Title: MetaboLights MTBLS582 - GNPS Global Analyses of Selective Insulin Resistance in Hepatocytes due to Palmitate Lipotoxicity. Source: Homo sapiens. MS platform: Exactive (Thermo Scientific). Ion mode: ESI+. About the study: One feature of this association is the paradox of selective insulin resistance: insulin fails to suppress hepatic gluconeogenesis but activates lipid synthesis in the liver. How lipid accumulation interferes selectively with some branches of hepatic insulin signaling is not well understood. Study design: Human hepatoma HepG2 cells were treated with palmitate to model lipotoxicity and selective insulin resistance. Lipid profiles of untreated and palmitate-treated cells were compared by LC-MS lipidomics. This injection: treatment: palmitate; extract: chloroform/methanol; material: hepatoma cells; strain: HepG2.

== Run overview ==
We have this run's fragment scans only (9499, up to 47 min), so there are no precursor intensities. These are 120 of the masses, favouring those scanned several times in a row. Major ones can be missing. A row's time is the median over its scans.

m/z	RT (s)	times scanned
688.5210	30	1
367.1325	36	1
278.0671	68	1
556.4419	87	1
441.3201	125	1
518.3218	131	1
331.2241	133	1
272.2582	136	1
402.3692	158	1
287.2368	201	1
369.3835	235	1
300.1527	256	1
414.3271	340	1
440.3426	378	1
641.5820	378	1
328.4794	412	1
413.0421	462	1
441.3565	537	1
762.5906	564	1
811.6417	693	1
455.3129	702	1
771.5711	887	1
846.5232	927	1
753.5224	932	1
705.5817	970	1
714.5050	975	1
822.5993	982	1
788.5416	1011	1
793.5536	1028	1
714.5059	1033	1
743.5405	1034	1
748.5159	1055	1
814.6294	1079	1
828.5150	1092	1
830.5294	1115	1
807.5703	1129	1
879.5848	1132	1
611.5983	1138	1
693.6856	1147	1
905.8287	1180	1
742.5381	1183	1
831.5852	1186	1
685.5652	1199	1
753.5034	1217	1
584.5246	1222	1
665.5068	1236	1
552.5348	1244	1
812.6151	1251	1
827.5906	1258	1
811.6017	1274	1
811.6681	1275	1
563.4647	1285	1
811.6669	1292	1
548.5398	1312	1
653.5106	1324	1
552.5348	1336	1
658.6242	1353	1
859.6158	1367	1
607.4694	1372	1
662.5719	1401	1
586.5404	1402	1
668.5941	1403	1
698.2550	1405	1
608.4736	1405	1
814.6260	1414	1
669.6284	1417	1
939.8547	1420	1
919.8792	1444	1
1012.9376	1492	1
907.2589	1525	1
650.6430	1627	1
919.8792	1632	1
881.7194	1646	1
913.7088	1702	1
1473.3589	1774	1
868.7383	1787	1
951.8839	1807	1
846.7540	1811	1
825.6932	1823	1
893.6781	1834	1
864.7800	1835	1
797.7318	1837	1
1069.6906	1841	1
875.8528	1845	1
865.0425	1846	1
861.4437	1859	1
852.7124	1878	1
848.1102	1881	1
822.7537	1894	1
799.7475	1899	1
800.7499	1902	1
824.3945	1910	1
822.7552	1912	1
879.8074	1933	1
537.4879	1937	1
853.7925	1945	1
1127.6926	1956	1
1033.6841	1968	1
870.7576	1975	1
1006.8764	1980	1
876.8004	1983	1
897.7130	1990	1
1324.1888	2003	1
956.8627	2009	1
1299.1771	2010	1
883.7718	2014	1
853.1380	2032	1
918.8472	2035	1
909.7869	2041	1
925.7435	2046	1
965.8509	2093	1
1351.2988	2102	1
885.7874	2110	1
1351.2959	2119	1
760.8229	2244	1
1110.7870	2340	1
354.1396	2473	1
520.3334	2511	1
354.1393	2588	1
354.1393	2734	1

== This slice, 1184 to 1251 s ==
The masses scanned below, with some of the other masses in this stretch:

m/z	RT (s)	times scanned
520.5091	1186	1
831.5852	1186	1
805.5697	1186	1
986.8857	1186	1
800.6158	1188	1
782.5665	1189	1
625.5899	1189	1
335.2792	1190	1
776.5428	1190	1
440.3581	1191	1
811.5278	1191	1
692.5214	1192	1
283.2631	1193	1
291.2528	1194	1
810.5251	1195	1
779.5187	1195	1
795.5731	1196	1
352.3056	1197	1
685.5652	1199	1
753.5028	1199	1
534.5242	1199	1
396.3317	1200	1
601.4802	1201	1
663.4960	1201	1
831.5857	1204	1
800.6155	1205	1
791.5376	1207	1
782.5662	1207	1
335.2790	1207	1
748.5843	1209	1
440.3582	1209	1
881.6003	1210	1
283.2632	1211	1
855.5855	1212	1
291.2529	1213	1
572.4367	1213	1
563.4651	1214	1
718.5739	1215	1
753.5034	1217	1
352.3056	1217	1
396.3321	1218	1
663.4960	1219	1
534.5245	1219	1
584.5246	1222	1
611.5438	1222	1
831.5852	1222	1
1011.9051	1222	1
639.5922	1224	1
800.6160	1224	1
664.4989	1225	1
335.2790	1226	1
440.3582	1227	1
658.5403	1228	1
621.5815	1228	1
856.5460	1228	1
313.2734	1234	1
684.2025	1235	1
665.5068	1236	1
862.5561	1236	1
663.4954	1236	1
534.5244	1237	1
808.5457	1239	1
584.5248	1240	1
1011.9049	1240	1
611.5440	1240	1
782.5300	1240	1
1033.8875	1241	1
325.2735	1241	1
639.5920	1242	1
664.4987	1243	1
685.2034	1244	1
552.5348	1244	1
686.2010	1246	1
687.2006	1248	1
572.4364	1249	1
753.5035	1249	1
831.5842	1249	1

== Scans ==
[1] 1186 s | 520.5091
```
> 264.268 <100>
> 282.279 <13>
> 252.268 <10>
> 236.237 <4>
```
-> Level 3: Cer 18:1;O2/16:0 | C34H67NO3 | [M+H-H2O]+.

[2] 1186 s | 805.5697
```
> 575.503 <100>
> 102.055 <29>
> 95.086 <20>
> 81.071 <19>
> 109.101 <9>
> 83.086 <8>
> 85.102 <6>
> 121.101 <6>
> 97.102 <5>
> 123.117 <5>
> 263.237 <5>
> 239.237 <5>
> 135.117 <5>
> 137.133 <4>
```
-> Composition C45H83NaO8P+; not identified further. Another ion of the same compound would help confirm this.
Peak assignments:
- 575.503 = C35H68NaO4+
- 135.117 = C10H15+
- 123.117 = C9H15+
- 121.101 = C9H13+
- 109.101 = C8H13+
- 97.102 = C7H13+
- 95.086 = C7H11+
- 85.102 = C6H13+
- 83.086 = C6H11+
- 81.071 = C6H9+

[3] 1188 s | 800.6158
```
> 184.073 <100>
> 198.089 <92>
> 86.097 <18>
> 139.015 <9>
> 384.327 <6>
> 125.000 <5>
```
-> Composition C45H87NO8P+; not identified further.
Peak assignments:
- 384.327 = C26H42NO+
- 198.089 = C6H17NO4P+
- 184.073 = C5H15NO4P+
- 139.015 = C3H8O4P+
- 125.000 = C2H6O4P+
- 86.097 = C5H12N+

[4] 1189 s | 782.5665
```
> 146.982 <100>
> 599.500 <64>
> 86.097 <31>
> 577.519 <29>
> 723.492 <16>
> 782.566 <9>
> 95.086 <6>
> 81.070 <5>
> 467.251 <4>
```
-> Composition C42H82NNaO8P+; not identified further.
Peak assignments:
- 782.566 = C42H82NNaO8P+ precursor
- 577.519 = C35H70NaO4+
- 146.982 = C2H5NaO4P+
- 95.086 = C7H11+
- 86.097 = C5H12N+
- 81.070 = C6H9+

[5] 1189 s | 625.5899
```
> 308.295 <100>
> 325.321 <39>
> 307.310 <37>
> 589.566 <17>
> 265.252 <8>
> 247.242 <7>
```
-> Composition C38H77N2O4+; not identified further.

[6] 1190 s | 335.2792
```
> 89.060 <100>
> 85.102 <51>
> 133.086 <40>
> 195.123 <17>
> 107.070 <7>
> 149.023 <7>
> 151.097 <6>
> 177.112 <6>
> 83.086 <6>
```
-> Ion C18H39O5+, likely [M+H]+ of C18H38O5; structure open.
Peak assignments:
- 195.123 = C8H19O5+
- 151.097 = C6H15O4+
- 107.070 = C4H11O3+
- 85.102 = C6H13+
- 83.086 = C6H11+

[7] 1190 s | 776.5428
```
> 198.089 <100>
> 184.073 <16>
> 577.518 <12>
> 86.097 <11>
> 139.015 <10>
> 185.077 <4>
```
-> Lipid PS 35:1 (C41H78NO10P, [M+H]+); chains and positions are not fixed.
Peak assignments:
- 198.089 = C6H17NO4P+
- 184.073 = C5H15NO4P+
- 139.015 = C3H8O4P+
- 86.097 = C5H12N+

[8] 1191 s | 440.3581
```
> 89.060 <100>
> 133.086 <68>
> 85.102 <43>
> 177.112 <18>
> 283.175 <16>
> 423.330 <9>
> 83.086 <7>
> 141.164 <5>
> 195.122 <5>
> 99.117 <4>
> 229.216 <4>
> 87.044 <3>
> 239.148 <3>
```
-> Ion C22H50NO7+, likely [M+NH4]+ of C22H46O7; structure open.
Peak assignments:
- 177.112 = C8H17O4+
- 141.164 = C10H21+
- 133.086 = C6H13O3+
- 99.117 = C7H15+
- 89.060 = C4H9O2+
- 85.102 = C6H13+
- 83.086 = C6H11+
Chance of each structure for C22H46O7 [M+NH4]+:
- 0.45 CCCCCCCCCCOCCOCCOCCOCCOCCOCCO
- 0.06 CC(C)CCCCCCCOCCOCCOCCOCCOCCOCCO
- 0.49 other

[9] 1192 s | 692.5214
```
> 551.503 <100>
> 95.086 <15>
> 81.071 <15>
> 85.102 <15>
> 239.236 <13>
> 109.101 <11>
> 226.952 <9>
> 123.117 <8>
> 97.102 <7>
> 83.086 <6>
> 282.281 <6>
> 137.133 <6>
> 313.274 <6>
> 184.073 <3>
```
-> Fragments are those of a phosphatidylethanolamine. Mass fits PE 32:0, C37H74NO8P, as [M+H]+.
Peak assignments:
- 313.274 = C19H37O3+
- 282.281 = C18H36NO+
- 137.133 = C10H17+
- 123.117 = C9H15+
- 109.101 = C8H13+
- 97.102 = C7H13+
- 95.086 = C7H11+
- 85.102 = C6H13+
- 83.086 = C6H11+
- 81.071 = C6H9+

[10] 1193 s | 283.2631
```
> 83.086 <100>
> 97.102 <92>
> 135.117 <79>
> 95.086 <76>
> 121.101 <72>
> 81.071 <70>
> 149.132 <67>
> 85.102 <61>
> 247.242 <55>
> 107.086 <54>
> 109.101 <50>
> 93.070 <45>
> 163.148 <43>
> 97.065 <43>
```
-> Composition C18H35O2+; not identified further.
Peak assignments:
- 149.132 = C11H17+
- 135.117 = C10H15+
- 121.101 = C9H13+
- 109.101 = C8H13+
- 107.086 = C8H11+
- 97.102 = C7H13+
- 97.065 = C6H9O+
- 95.086 = C7H11+
- 93.070 = C7H9+
- 85.102 = C6H13+
- 83.086 = C6H11+
- 81.071 = C6H9+

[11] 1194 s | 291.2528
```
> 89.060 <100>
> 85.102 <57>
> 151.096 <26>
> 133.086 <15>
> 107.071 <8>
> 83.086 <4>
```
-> Ion C16H35O4+, likely [M+H]+ of C16H34O4; structure open. Likely class: Organooxygen compounds.
Peak assignments:
- 151.096 = C6H15O4+
- 107.071 = C4H11O3+
- 85.102 = C6H13+
- 83.086 = C6H11+

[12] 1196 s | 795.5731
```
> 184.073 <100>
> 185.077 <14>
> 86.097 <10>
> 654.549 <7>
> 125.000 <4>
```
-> Tentative composition C45H81NO8P+. What was isolated is the M+1 isotope of that ion.

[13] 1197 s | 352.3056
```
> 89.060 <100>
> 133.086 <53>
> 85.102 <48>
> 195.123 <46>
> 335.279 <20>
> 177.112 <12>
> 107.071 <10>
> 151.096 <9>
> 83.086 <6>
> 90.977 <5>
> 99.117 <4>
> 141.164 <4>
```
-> Ion C18H42NO5+, likely [M+NH4]+ of C18H38O5; structure open.
Peak assignments:
- 195.123 = C8H19O5+
- 151.096 = C6H15O4+
- 107.071 = C4H11O3+
- 99.117 = C7H15+
- 85.102 = C6H13+
- 83.086 = C6H11+
Chance of each structure for C18H38O5 [M+NH4]+:
- 0.20 2-[2-[2-(2-decoxyethoxy)ethoxy]ethoxy]ethanol, CCCCCCCCCCOCCOCCOCCOCCO
- 0.05 2-[2-[2-[2-(8-methylnonoxy)ethoxy]ethoxy]ethoxy]ethanol, CC(C)CCCCCCCOCCOCCOCCOCCO
- 0.75 other

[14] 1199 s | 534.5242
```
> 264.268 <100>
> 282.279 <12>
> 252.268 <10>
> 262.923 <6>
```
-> Lipid: Cer 18:1;O2/17:0 (C35H69NO3, [M+H-H2O]+).

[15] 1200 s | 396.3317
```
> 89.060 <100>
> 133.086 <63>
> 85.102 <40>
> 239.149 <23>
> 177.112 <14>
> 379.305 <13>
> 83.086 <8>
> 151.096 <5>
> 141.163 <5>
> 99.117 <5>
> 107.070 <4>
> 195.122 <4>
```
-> Ion C20H46NO6+, likely [M+NH4]+ of C20H42O6; structure open.
Peak assignments:
- 177.112 = C8H17O4+
- 151.096 = C6H15O4+
- 133.086 = C6H13O3+
- 99.117 = C7H15+
- 89.060 = C4H9O2+
- 85.102 = C6H13+
- 83.086 = C6H11+
Chance of each structure for C20H42O6 [M+NH4]+:
- 0.52 2-[2-[2-[2-(2-decoxyethoxy)ethoxy]ethoxy]ethoxy]ethanol, CCCCCCCCCCOCCOCCOCCOCCOCCO
- 0.06 CCCCC(C)CCCCOCCOCCOCCOCCOCCO
- 0.05 CCCCCCC(C)CCOCCOCCOCCOCCOCCO
- 0.04 CC(C)CCCCCCCOCCOCCOCCOCCOCCO
- 0.04 CCCCCC(C)CCCOCCOCCOCCOCCOCCO
- 0.29 other

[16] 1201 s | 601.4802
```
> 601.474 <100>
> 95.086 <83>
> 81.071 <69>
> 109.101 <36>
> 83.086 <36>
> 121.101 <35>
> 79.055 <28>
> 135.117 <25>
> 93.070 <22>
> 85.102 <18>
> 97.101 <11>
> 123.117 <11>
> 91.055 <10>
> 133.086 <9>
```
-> Low-mass fragments fit 133.086 C6H13O3+, 123.117 C9H15+, 121.101 C9H13+, 109.101 C8H13+, 97.101 C7H13+, 95.086 C7H11+, 93.070 C7H9+, 91.055 C7H7+, 85.102 C6H13+, 83.086 C6H11+, 81.071 C6H9+, 79.055 C6H7+. Tentative formulas, best first: C36H66NaO5+, score 0.16. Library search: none. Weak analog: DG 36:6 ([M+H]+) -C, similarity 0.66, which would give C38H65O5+.

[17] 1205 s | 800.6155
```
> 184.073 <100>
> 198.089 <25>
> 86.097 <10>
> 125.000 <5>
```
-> Composition C45H87NO8P+; not identified further. Likely class: Glycerophospholipids.
Peak assignments:
- 198.089 = C6H17NO4P+
- 184.073 = C5H15NO4P+
- 125.000 = C2H6O4P+
- 86.097 = C5H12N+

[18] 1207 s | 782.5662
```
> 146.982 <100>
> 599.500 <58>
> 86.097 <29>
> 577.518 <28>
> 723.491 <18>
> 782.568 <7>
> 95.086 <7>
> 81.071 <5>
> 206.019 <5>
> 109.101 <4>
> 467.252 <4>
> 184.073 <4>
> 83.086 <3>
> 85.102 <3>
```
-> Lipid PC 34:1 (C42H82NO8P, [M+Na]+); chains and positions are not fixed.
Peak assignments:
- 782.568 = C42H82NNaO8P+ precursor
- 577.518 = C35H70NaO4+
- 206.019 = C4H10NNaO5P+
- 146.982 = C2H5NaO4P+
- 109.101 = C8H13+
- 95.086 = C7H11+
- 86.097 = C5H12N+
- 81.071 = C6H9+

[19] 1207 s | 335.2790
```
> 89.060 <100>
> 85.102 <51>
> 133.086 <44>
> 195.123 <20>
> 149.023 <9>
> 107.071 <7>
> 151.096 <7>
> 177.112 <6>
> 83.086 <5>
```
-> Ion C18H39O5+, likely [M+H]+ of C18H38O5; structure open.
Peak assignments:
- 195.123 = C8H19O5+
- 151.096 = C6H15O4+
- 107.071 = C4H11O3+
- 85.102 = C6H13+
- 83.086 = C6H11+

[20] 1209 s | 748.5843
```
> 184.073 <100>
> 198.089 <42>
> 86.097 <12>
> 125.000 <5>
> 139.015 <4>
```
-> [M+H]+ of PC 33:0, C41H82NO8P (rule-based lipid annotation).
Peak assignments:
- 198.089 = C6H17NO4P+
- 184.073 = C5H15NO4P+
- 139.015 = C3H8O4P+
- 125.000 = C2H6O4P+
- 86.097 = C5H12N+

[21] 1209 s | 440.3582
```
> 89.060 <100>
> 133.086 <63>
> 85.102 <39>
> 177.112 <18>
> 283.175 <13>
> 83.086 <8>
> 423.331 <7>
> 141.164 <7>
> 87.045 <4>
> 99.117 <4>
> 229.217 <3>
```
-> Ion C22H50NO7+, likely [M+NH4]+ of C22H46O7; structure open.
Peak assignments:
- 177.112 = C8H17O4+
- 141.164 = C10H21+
- 133.086 = C6H13O3+
- 99.117 = C7H15+
- 89.060 = C4H9O2+
- 87.045 = C4H7O2+
- 85.102 = C6H13+
- 83.086 = C6H11+
Chance of each structure for C22H46O7 [M+NH4]+:
- 0.45 CCCCCCCCCCOCCOCCOCCOCCOCCOCCO
- 0.06 CC(C)CCCCCCCOCCOCCOCCOCCOCCOCCO
- 0.49 other

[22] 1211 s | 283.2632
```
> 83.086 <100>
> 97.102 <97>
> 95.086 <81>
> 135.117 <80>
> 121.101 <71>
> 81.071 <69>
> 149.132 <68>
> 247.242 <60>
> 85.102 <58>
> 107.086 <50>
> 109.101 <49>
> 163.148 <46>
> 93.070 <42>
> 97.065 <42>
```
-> Composition C18H35O2+; not identified further.
Peak assignments:
- 149.132 = C11H17+
- 135.117 = C10H15+
- 121.101 = C9H13+
- 109.101 = C8H13+
- 107.086 = C8H11+
- 97.102 = C7H13+
- 97.065 = C6H9O+
- 95.086 = C7H11+
- 93.070 = C7H9+
- 85.102 = C6H13+
- 83.086 = C6H11+
- 81.071 = C6H9+

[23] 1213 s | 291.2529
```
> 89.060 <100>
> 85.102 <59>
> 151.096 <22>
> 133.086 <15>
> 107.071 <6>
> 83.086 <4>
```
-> Ion C16H35O4+, likely [M+H]+ of C16H34O4; structure open.
Peak assignments:
- 151.096 = C6H15O4+
- 107.071 = C4H11O3+
- 85.102 = C6H13+
- 83.086 = C6H11+

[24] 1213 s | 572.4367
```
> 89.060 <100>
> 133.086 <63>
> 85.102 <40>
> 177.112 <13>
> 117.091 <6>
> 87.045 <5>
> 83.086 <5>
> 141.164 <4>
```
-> Ion C28H62NO10+, likely [M+NH4]+ of C28H58O10; structure open.
Peak assignments:
- 141.164 = C10H21+
- 133.086 = C6H13O3+
- 117.091 = C6H13O2+
- 89.060 = C4H9O2+
- 87.045 = C4H7O2+
- 85.102 = C6H13+
- 83.086 = C6H11+
Chance of each structure for C28H58O10 [M+NH4]+:
- 0.40 CCCCCCCCCCOCCOCCOCCOCCOCCOCCOCCOCCOCCO
- 0.05 CC(C)CCCCCCCOCCOCCOCCOCCOCCOCCOCCOCCOCCO
- 0.55 other

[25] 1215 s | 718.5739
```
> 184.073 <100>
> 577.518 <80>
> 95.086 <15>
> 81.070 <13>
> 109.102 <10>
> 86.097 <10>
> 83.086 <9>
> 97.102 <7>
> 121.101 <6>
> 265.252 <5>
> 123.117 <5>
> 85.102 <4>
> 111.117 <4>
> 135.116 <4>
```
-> [M+H]+ of PC O-32:1, C40H80NO7P (rule-based lipid annotation).
Peak assignments:
- 184.073 = C5H15NO4P+
- 135.116 = C10H15+
- 123.117 = C9H15+
- 121.101 = C9H13+
- 111.117 = C8H15+
- 109.102 = C8H13+
- 97.102 = C7H13+
- 95.086 = C7H11+
- 86.097 = C5H12N+
- 85.102 = C6H13+
- 83.086 = C6H11+
- 81.070 = C6H9+

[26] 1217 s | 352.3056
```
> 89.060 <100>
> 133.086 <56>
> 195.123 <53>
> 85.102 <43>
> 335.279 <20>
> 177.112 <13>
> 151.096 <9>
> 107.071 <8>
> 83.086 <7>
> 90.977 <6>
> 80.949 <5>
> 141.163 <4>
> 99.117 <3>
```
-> Ion C18H42NO5+, likely [M+NH4]+ of C18H38O5; structure open.
Peak assignments:
- 195.123 = C8H19O5+
- 151.096 = C6H15O4+
- 107.071 = C4H11O3+
- 85.102 = C6H13+
- 83.086 = C6H11+
Chance of each structure for C18H38O5 [M+NH4]+:
- 0.20 2-[2-[2-(2-decoxyethoxy)ethoxy]ethoxy]ethanol, CCCCCCCCCCOCCOCCOCCOCCO
- 0.05 2-[2-[2-[2-(8-methylnonoxy)ethoxy]ethoxy]ethoxy]ethanol, CC(C)CCCCCCCOCCOCCOCCOCCO
- 0.75 other

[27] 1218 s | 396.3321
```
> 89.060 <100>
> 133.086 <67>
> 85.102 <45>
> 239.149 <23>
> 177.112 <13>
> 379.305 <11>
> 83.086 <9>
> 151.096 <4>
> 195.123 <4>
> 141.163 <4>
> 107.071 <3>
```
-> Ion C20H46NO6+, likely [M+NH4]+ of C20H42O6; structure open. Likely class: Organooxygen compounds.
Peak assignments:
- 239.149 = C10H23O6+
- 195.123 = C8H19O5+
- 177.112 = C8H17O4+
- 151.096 = C6H15O4+
- 133.086 = C6H13O3+
- 89.060 = C4H9O2+
- 85.102 = C6H13+
- 83.086 = C6H11+
Chance of each structure for C20H42O6 [M+NH4]+:
- 0.52 2-[2-[2-[2-(2-decoxyethoxy)ethoxy]ethoxy]ethoxy]ethanol, CCCCCCCCCCOCCOCCOCCOCCOCCO
- 0.06 CCCCC(C)CCCCOCCOCCOCCOCCOCCO
- 0.05 CCCCCCC(C)CCOCCOCCOCCOCCOCCO
- 0.04 CC(C)CCCCCCCOCCOCCOCCOCCOCCO
- 0.04 CCCCCC(C)CCCOCCOCCOCCOCCOCCO
- 0.29 other

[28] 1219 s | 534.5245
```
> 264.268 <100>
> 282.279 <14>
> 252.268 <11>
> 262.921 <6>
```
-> Lipid: Cer 18:1;O2/17:0 (C35H69NO3, [M+H-H2O]+).

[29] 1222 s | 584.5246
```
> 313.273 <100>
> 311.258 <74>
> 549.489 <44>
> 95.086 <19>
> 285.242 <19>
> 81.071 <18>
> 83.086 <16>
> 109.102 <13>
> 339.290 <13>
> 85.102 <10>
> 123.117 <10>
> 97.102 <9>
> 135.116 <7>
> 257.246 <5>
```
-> The fragments point to diacylglycerol: DG 16:0_16:1, C35H66O5, [M+NH4]+.
Peak assignments:
- 549.489 = C35H65O4+ (loss of H2O + NH3)
- 339.290 = C21H39O3+
- 123.117 = C9H15+
- 109.102 = C8H13+
- 97.102 = C7H13+
- 95.086 = C7H11+
- 85.102 = C6H13+
- 83.086 = C6H11+
- 81.071 = C6H9+

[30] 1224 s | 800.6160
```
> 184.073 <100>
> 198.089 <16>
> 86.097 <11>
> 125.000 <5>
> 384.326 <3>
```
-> Composition C45H87NO8P+; not identified further.
Peak assignments:
- 198.089 = C6H17NO4P+
- 184.073 = C5H15NO4P+
- 125.000 = C2H6O4P+
- 86.097 = C5H12N+

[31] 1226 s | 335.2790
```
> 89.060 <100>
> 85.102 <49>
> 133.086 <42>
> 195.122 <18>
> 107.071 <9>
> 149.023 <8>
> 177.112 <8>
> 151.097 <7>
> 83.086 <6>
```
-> Ion C18H39O5+, likely [M+H]+ of C18H38O5; structure open.
Peak assignments:
- 195.122 = C8H19O5+
- 151.097 = C6H15O4+
- 107.071 = C4H11O3+
- 85.102 = C6H13+
- 83.086 = C6H11+

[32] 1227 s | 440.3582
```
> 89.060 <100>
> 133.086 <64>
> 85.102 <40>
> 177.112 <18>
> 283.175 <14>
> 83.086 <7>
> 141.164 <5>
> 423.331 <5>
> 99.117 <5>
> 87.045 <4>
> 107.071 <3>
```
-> Ion C22H50NO7+, likely [M+NH4]+ of C22H46O7; structure open.
Peak assignments:
- 177.112 = C8H17O4+
- 141.164 = C10H21+
- 133.086 = C6H13O3+
- 99.117 = C7H15+
- 89.060 = C4H9O2+
- 85.102 = C6H13+
- 83.086 = C6H11+
Chance of each structure for C22H46O7 [M+NH4]+:
- 0.45 CCCCCCCCCCOCCOCCOCCOCCOCCOCCO
- 0.06 CC(C)CCCCCCCOCCOCCOCCOCCOCCOCCO
- 0.49 other

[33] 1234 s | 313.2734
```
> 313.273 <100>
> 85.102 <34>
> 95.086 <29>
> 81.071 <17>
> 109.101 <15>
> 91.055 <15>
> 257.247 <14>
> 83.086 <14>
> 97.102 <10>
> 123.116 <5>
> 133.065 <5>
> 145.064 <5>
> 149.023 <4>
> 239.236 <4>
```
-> Composition C19H37O3+; not identified further. May be an in-source fragment.
Peak assignments:
- 313.273 = C19H37O3+ precursor
- 123.116 = C9H15+
- 109.101 = C8H13+
- 97.102 = C7H13+
- 95.086 = C7H11+
- 91.055 = C7H7+
- 85.102 = C6H13+
- 83.086 = C6H11+
- 81.071 = C6H9+

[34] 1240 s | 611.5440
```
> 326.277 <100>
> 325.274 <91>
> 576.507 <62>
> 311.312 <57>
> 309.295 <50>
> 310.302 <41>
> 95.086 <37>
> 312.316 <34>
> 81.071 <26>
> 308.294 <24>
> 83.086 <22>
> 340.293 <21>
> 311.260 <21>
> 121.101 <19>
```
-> Low-mass fragments fit 121.101 C9H13+, 95.086 C7H11+, 83.086 C6H11+, 81.071 C6H9+. No formula scored well. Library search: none.

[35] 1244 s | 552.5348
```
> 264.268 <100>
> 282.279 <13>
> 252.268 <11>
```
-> Lipid: Cer 18:1;O2/17:0 (C35H69NO3, [M+H]+). Double-bond positions are not determined.

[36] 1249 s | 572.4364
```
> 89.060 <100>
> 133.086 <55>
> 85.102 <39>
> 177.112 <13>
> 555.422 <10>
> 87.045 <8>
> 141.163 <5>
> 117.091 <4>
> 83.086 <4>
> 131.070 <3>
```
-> Ion C28H62NO10+, likely [M+NH4]+ of C28H58O10; structure open. Likely class: Organooxygen compounds.
Peak assignments:
- 177.112 = C8H17O4+
- 141.163 = C10H21+
- 133.086 = C6H13O3+
- 89.060 = C4H9O2+
- 87.045 = C4H7O2+
- 85.102 = C6H13+
Chance of each structure for C28H58O10 [M+NH4]+:
- 0.41 CCCCCCCCCCOCCOCCOCCOCCOCCOCCOCCOCCOCCO
- 0.05 CC(C)CCCCCCCOCCOCCOCCOCCOCCOCCOCCOCCOCCO
- 0.54 other

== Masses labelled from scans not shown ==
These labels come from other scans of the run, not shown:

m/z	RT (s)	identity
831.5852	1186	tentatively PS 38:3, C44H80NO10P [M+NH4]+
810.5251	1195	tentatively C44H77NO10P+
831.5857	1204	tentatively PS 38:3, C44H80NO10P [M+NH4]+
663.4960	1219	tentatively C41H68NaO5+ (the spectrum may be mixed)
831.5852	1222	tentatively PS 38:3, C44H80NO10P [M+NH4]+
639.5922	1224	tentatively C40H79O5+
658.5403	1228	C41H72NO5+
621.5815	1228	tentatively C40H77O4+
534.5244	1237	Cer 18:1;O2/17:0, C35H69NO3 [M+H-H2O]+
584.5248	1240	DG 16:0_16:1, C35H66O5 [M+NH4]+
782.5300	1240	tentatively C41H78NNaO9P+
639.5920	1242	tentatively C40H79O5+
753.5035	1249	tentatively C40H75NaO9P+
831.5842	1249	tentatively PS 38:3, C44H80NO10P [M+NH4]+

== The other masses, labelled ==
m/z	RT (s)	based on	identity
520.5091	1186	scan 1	Cer 18:1;O2/16:0, C34H67NO3 [M+H-H2O]+
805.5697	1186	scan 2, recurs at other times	probably C45H83NaO8P+ (perhaps background, or a peak's tail)
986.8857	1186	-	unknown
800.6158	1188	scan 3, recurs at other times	C45H87NO8P+ (perhaps background, or a peak's tail)
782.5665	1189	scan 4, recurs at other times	C42H82NNaO8P+ (perhaps background, or a peak's tail)
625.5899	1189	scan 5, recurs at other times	probably C38H77N2O4+ (perhaps background, or a peak's tail)
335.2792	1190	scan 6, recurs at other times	probably C18H38O5 [M+H]+ (perhaps background, or a peak's tail)
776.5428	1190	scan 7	PS 35:1, C41H78NO10P [M+H]+
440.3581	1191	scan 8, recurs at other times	probably C22H46O7 [M+NH4]+ (perhaps background, or a peak's tail)
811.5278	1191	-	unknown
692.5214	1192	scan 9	PE 32:0, C37H74NO8P [M+H]+
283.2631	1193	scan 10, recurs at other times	C18H35O2+ (perhaps background, or a peak's tail)
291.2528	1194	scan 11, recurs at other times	probably C16H34O4 [M+H]+ (perhaps background, or a peak's tail)
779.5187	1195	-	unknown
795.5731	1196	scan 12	perhaps an isotope peak of C45H81NO8P+
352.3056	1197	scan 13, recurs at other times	probably C18H38O5 [M+NH4]+ (perhaps background, or a peak's tail)
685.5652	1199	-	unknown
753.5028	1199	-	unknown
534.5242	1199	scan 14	Cer 18:1;O2/17:0, C35H69NO3 [M+H-H2O]+
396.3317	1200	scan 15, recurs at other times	probably C20H42O6 [M+NH4]+ (perhaps background, or a peak's tail)
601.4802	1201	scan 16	unknown
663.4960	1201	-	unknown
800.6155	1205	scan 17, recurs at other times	C45H87NO8P+ (perhaps background, or a peak's tail)
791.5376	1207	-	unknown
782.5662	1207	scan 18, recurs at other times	PC 34:1, C42H82NO8P [M+Na]+ (perhaps background, or a peak's tail)
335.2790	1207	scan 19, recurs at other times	probably C18H38O5 [M+H]+ (perhaps background, or a peak's tail)
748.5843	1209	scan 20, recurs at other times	PC 33:0, C41H82NO8P [M+H]+ (perhaps background, or a peak's tail)
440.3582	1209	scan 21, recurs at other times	probably C22H46O7 [M+NH4]+ (perhaps background, or a peak's tail)
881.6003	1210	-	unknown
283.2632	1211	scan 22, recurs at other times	C18H35O2+ (perhaps background, or a peak's tail)
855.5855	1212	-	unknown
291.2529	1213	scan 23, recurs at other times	probably C16H34O4 [M+H]+ (perhaps background, or a peak's tail)
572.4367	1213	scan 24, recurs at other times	probably C28H58O10 [M+NH4]+ (perhaps background, or a peak's tail)
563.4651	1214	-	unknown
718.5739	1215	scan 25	PC O-32:1, C40H80NO7P [M+H]+
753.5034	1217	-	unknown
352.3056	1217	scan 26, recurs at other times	probably C18H38O5 [M+NH4]+ (perhaps background, or a peak's tail)
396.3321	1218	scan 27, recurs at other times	probably C20H42O6 [M+NH4]+ (perhaps background, or a peak's tail)
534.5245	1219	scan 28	Cer 18:1;O2/17:0, C35H69NO3 [M+H-H2O]+
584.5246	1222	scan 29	DG 16:0_16:1, C35H66O5 [M+NH4]+
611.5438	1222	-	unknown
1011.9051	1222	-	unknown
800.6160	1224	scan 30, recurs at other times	C45H87NO8P+ (perhaps background, or a peak's tail)
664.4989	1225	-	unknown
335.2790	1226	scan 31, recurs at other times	probably C18H38O5 [M+H]+ (perhaps background, or a peak's tail)
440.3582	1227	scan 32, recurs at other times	probably C22H46O7 [M+NH4]+ (perhaps background, or a peak's tail)
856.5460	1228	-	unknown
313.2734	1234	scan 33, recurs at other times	C19H37O3+ (perhaps background, or a peak's tail)
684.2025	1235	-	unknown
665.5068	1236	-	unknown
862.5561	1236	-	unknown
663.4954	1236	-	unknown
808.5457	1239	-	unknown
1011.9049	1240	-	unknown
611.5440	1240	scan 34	unknown
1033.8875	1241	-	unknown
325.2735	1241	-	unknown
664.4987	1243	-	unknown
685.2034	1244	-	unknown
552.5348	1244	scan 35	Cer 18:1;O2/17:0, C35H69NO3 [M+H]+
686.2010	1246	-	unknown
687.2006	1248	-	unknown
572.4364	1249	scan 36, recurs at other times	probably C28H58O10 [M+NH4]+ (perhaps background, or a peak's tail)